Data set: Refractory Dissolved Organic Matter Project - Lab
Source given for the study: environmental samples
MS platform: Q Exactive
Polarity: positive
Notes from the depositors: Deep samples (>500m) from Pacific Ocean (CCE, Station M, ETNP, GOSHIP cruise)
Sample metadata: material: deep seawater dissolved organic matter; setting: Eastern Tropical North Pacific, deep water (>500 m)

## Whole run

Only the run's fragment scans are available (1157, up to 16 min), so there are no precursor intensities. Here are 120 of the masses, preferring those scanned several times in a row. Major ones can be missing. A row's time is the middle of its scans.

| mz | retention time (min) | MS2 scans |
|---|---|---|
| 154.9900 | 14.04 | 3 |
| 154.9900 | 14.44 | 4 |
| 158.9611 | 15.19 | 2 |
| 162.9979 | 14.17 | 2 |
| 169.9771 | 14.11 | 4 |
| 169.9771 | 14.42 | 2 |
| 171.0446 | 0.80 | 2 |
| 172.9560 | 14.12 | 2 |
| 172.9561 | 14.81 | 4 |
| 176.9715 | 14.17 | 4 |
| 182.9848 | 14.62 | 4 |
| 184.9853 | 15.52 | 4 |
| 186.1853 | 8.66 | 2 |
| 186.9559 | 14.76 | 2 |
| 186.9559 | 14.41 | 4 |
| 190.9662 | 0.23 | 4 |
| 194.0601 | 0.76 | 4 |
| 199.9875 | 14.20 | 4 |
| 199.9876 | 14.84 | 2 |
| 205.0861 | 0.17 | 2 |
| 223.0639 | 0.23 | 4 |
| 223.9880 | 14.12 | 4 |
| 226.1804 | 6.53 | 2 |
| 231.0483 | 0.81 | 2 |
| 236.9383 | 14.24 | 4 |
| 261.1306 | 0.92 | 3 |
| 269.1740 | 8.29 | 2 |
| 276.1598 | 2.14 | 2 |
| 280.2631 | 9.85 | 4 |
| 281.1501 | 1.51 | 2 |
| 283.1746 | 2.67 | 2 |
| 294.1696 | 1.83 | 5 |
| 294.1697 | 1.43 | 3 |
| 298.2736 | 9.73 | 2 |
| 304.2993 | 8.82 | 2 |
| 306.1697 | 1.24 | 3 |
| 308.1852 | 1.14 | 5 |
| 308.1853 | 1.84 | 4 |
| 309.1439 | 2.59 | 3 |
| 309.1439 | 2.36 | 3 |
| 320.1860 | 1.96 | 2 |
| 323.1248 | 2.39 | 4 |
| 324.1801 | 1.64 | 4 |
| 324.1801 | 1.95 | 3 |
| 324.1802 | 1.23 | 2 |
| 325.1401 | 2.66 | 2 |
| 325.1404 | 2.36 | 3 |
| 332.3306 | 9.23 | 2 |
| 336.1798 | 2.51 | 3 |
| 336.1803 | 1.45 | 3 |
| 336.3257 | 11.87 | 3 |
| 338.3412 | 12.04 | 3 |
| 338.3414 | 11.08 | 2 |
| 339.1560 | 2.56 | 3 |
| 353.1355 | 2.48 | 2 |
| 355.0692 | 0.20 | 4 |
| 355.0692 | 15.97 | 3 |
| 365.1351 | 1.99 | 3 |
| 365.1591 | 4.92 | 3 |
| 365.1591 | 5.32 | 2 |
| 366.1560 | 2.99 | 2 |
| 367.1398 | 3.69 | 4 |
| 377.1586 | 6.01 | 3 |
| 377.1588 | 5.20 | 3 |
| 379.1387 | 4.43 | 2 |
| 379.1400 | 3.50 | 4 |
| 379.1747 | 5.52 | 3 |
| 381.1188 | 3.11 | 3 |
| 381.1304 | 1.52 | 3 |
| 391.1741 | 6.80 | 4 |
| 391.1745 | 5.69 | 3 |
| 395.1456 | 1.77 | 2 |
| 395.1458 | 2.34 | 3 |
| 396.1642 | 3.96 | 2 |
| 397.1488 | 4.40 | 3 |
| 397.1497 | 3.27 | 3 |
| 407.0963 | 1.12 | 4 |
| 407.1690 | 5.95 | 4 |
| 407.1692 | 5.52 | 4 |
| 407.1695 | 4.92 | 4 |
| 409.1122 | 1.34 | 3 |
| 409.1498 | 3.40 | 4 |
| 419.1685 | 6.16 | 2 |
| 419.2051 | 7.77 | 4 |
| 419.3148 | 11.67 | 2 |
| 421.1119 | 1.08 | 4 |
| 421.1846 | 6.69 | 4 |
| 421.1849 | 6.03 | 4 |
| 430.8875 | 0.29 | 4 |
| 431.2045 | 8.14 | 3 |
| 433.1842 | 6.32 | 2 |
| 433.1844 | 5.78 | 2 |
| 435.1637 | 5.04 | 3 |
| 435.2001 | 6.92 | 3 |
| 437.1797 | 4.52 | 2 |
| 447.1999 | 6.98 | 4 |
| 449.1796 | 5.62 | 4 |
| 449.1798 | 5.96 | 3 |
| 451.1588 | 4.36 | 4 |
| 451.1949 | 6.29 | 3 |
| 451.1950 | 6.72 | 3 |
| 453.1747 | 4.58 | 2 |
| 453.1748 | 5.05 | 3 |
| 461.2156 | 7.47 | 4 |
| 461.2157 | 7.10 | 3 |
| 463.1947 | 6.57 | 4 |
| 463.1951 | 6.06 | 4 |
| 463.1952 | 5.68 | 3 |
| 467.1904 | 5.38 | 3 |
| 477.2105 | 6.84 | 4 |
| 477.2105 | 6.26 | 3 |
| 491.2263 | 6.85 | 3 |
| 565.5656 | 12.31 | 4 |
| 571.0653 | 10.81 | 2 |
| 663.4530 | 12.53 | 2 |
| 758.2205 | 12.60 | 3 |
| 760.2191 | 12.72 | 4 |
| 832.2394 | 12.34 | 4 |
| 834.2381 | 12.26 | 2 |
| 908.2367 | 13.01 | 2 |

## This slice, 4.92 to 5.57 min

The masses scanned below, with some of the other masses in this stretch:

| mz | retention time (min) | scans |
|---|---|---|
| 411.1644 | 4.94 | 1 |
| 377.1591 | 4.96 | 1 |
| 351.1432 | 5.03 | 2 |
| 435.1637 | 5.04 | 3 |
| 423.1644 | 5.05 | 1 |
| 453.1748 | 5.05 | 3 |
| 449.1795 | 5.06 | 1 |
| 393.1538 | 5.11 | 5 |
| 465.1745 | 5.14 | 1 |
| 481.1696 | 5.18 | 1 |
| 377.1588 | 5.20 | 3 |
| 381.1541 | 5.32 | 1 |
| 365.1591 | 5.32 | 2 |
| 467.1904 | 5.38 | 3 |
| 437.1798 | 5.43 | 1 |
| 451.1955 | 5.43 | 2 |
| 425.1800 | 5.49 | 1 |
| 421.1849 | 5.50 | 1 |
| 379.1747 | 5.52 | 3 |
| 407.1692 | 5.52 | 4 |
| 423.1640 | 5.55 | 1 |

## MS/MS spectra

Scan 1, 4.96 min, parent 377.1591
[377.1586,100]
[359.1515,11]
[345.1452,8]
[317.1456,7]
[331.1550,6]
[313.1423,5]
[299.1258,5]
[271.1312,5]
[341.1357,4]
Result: The ion is C20H25O7+. A better scan would help confirm this.

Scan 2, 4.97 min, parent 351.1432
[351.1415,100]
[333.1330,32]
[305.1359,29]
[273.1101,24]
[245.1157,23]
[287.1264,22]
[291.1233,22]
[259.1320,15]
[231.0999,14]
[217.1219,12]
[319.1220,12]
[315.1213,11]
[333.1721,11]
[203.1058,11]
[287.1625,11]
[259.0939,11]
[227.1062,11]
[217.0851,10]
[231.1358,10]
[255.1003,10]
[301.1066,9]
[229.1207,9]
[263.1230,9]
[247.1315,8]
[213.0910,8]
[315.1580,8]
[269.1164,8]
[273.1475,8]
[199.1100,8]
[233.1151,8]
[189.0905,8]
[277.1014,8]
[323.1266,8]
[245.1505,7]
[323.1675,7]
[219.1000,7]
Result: Ion C18H23O7+, likely [M+H]+ of C18H22O7; structure open.
Peak assignments:
  m/z 189.0905 C12H13O2+
  m/z 199.1100 C14H15O+
  m/z 203.1058 C13H15O2+
  m/z 213.0910 C14H13O2+
  m/z 217.0851 C13H13O3+
  m/z 217.1219 C14H17O2+
  m/z 219.1000 C13H15O3+
  m/z 227.1062 C15H15O2+
  m/z 229.1207 C15H17O2+
  m/z 231.0999 C14H15O3+
  m/z 245.1157 C15H17O3+
  m/z 247.1315 C15H19O3+
  m/z 255.1003 C16H15O3+
  m/z 259.1320 C16H19O3+ (C2H4O4 lost)
  m/z 269.1164 C17H17O3+
  m/z 273.1101 C16H17O4+ (C2H6O3 lost)
  m/z 273.1475 C17H21O3+ (CH2O4 lost)
  m/z 287.1264 C17H19O4+ (CH2O2 + H2O lost)
  m/z 301.1066 C17H17O5+
  m/z 305.1359 C17H21O5+ (CH2O2 lost)
  m/z 315.1213 C18H19O5+ (2 H2O lost)
  m/z 333.1330 C18H21O6+ (H2O lost)
  m/z 351.1415 C18H23O7+ (precursor)

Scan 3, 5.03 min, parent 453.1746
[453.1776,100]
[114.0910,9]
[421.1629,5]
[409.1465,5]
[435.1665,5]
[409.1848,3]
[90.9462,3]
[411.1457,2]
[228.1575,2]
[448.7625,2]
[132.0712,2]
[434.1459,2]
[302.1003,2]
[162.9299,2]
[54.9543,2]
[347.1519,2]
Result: Precursor loses CO2 to 409.1848. By mass alone: 114.0910 C6H12NO+.

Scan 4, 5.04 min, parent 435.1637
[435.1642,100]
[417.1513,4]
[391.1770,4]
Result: The ion is C22H27O9+. A better scan would help confirm this.
Peak assignments:
  m/z 417.1513 C22H25O8+ (H2O lost)
  m/z 435.1642 C22H27O9+ (precursor)

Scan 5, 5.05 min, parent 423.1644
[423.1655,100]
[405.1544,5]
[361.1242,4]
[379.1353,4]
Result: The ion is C21H27O9+. A better scan would help confirm this.

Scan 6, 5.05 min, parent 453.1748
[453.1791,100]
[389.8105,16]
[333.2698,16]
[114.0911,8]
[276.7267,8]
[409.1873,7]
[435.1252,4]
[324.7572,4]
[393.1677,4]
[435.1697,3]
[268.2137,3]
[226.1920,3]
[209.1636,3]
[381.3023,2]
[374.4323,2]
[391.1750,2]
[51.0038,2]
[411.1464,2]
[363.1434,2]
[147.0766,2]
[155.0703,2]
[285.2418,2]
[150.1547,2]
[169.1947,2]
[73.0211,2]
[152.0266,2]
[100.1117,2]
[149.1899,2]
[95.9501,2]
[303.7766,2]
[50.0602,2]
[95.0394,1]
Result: By mass alone: 169.1947 C12H25+, 155.0703 C8H11O3+, 114.0911 C6H12NO+, 100.1117 C6H14N+.

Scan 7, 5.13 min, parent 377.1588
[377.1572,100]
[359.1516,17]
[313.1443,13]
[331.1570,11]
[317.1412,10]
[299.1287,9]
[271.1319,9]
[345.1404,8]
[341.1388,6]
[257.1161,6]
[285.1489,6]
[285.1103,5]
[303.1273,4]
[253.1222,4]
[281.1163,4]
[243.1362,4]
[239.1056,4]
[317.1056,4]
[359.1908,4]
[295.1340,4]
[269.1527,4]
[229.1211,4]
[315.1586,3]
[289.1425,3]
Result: The ion is C20H25O7+. A better scan would help confirm this.

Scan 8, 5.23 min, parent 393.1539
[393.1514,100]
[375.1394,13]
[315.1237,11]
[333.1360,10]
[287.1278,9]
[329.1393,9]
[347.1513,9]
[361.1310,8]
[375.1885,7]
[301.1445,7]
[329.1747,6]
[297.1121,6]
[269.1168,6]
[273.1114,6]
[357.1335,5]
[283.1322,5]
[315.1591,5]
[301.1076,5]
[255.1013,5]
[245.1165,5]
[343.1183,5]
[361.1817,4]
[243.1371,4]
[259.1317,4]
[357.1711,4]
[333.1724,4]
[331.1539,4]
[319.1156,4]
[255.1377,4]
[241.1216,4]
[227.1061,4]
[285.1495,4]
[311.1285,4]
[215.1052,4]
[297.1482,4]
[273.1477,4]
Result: The ion is C20H25O8+. A better scan would help confirm this.

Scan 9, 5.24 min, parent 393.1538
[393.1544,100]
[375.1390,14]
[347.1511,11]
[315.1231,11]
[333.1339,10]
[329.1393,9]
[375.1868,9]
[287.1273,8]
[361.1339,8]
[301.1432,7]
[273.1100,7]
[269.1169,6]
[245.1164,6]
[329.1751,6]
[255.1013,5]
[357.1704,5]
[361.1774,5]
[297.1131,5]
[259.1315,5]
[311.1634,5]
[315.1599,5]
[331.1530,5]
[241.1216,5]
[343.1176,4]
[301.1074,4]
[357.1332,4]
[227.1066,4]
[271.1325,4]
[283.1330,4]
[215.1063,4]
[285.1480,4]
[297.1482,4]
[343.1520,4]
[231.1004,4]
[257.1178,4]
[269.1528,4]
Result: The ion is C20H25O8+. A better scan would help confirm this.

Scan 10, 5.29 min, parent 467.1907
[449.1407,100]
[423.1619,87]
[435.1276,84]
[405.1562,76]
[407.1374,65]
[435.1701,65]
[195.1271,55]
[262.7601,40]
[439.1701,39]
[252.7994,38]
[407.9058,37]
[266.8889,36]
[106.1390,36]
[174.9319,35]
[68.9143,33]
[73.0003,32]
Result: Tentative composition C23H31O10+. A better scan would help confirm this.

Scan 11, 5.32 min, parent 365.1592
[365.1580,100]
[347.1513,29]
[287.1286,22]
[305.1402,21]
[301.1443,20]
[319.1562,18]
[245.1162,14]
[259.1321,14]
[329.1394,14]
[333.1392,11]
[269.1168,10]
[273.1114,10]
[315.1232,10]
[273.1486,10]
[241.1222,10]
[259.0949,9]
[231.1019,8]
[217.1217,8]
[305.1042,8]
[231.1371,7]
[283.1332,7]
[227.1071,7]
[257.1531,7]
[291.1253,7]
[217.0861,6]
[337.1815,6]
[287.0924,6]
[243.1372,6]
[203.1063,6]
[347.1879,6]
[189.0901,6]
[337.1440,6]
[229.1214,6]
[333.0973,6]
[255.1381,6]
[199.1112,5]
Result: Ion C19H25O7+, likely [M+H]+ of C19H24O7; structure open.

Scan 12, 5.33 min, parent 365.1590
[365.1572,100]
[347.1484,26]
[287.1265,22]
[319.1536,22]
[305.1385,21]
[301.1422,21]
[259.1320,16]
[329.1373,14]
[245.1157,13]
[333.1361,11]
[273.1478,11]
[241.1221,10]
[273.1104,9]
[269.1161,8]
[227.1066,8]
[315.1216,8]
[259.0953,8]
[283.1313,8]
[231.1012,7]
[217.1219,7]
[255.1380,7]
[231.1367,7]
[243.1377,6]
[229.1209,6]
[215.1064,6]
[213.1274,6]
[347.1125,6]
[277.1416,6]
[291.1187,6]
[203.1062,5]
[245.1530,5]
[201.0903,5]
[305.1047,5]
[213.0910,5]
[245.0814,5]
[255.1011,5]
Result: Ion C19H25O7+, likely [M+H]+ of C19H24O7; structure open.
Peak assignments:
  m/z 201.0903 C13H13O2+
  m/z 203.1062 C13H15O2+
  m/z 213.0910 C14H13O2+
  m/z 213.1274 C15H17O+
  m/z 215.1064 C14H15O2+
  m/z 217.1219 C14H17O2+
  m/z 227.1066 C15H15O2+
  m/z 229.1209 C15H17O2+
  m/z 231.1012 C14H15O3+
  m/z 231.1367 C15H19O2+
  m/z 241.1221 C16H17O2+
  m/z 243.1377 C16H19O2+
  m/z 245.1157 C15H17O3+
  m/z 245.1530 C16H21O2+
  m/z 255.1011 C16H15O3+
  m/z 255.1380 C17H19O2+
  m/z 259.0953 C15H15O4+
  m/z 259.1320 C16H19O3+
  m/z 269.1161 C17H17O3+
  m/z 273.1104 C16H17O4+ (C3H8O3 lost)
  m/z 273.1478 C17H21O3+ (C2H4O4 lost)
  m/z 277.1416 C16H21O4+ (C3H4O3 lost)
  m/z 283.1313 C18H19O3+
  m/z 287.1265 C17H19O4+ (C2H6O3 lost)
  m/z 301.1422 C18H21O4+ (CH2O2 + H2O lost)
  m/z 315.1216 C18H19O5+
  m/z 319.1536 C18H23O5+ (CH2O2 lost)
  m/z 329.1373 C19H21O5+ (2 H2O lost)
  m/z 347.1484 C19H23O6+ (H2O lost)
  m/z 365.1572 C19H25O7+ (precursor)

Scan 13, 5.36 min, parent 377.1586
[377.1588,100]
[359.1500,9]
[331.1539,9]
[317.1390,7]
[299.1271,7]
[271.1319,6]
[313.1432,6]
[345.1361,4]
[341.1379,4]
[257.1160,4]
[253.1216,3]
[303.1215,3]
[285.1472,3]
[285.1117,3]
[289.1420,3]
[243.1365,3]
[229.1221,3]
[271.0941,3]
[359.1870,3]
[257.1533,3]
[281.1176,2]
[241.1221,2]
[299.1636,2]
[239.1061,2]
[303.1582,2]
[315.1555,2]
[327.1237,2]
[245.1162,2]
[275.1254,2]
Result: Ion C20H25O7+, likely [M+H]+ of C20H24O7; structure open.
Peak assignments:
  m/z 229.1221 C15H17O2+
  m/z 239.1061 C16H15O2+
  m/z 241.1221 C16H17O2+
  m/z 243.1365 C16H19O2+
  m/z 245.1162 C15H17O3+
  m/z 253.1216 C17H17O2+
  m/z 257.1160 C16H17O3+
  m/z 257.1533 C17H21O2+
  m/z 271.1319 C17H19O3+
  m/z 285.1117 C17H17O4+ (C3H8O3 lost)
  m/z 285.1472 C18H21O3+ (C2H4O4 lost)
  m/z 289.1420 C17H21O4+ (C3H4O3 lost)
  m/z 299.1271 C18H19O4+ (C2H6O3 lost)
  m/z 299.1636 C19H23O3+ (CH2O4 lost)
  m/z 303.1215 C17H19O5+ (C3H6O2 lost)
  m/z 303.1582 C18H23O4+ (C2H2O3 lost)
  m/z 313.1432 C19H21O4+ (CH2O2 + H2O lost)
  m/z 331.1539 C19H23O5+ (CH2O2 lost)
  m/z 341.1379 C20H21O5+ (2 H2O lost)
  m/z 377.1588 C20H25O7+ (precursor)

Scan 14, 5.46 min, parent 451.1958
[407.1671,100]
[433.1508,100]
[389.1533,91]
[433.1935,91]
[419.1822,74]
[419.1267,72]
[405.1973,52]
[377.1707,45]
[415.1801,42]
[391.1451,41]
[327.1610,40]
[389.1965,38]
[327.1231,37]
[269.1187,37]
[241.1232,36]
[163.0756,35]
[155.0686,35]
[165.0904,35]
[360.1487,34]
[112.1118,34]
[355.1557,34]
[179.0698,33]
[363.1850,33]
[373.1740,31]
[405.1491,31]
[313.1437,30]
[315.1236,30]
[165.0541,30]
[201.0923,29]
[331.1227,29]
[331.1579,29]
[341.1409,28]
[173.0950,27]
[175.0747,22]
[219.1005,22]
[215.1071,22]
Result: Tentative composition C23H31O9+. A better scan would help confirm this.

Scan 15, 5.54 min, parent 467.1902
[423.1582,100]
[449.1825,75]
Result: Tentative composition C23H31O10+. A better scan would help confirm this.

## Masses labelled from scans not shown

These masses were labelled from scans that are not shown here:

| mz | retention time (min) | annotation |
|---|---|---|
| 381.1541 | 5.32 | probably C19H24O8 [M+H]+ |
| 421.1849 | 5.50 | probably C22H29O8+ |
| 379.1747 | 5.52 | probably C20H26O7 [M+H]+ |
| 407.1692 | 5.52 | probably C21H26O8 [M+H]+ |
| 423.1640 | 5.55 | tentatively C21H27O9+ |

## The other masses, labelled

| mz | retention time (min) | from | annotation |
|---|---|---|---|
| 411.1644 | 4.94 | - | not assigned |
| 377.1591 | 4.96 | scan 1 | probably C20H25O7+ |
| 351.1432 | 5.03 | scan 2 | probably C18H22O7 [M+H]+ |
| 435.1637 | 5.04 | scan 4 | probably C22H27O9+ |
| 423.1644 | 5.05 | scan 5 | probably C21H27O9+ |
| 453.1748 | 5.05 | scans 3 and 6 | not assigned |
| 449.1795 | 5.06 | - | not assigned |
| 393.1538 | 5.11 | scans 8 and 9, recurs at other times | probably C20H25O8+ (perhaps background, or a peak's tail) |
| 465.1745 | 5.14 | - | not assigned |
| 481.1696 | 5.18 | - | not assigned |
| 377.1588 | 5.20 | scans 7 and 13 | probably C20H24O7 [M+H]+ |
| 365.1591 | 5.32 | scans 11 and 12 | probably C19H24O7 [M+H]+ |
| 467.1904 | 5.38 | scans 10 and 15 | tentatively C23H31O10+ |
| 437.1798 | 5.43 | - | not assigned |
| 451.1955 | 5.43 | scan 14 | tentatively C23H31O9+ |
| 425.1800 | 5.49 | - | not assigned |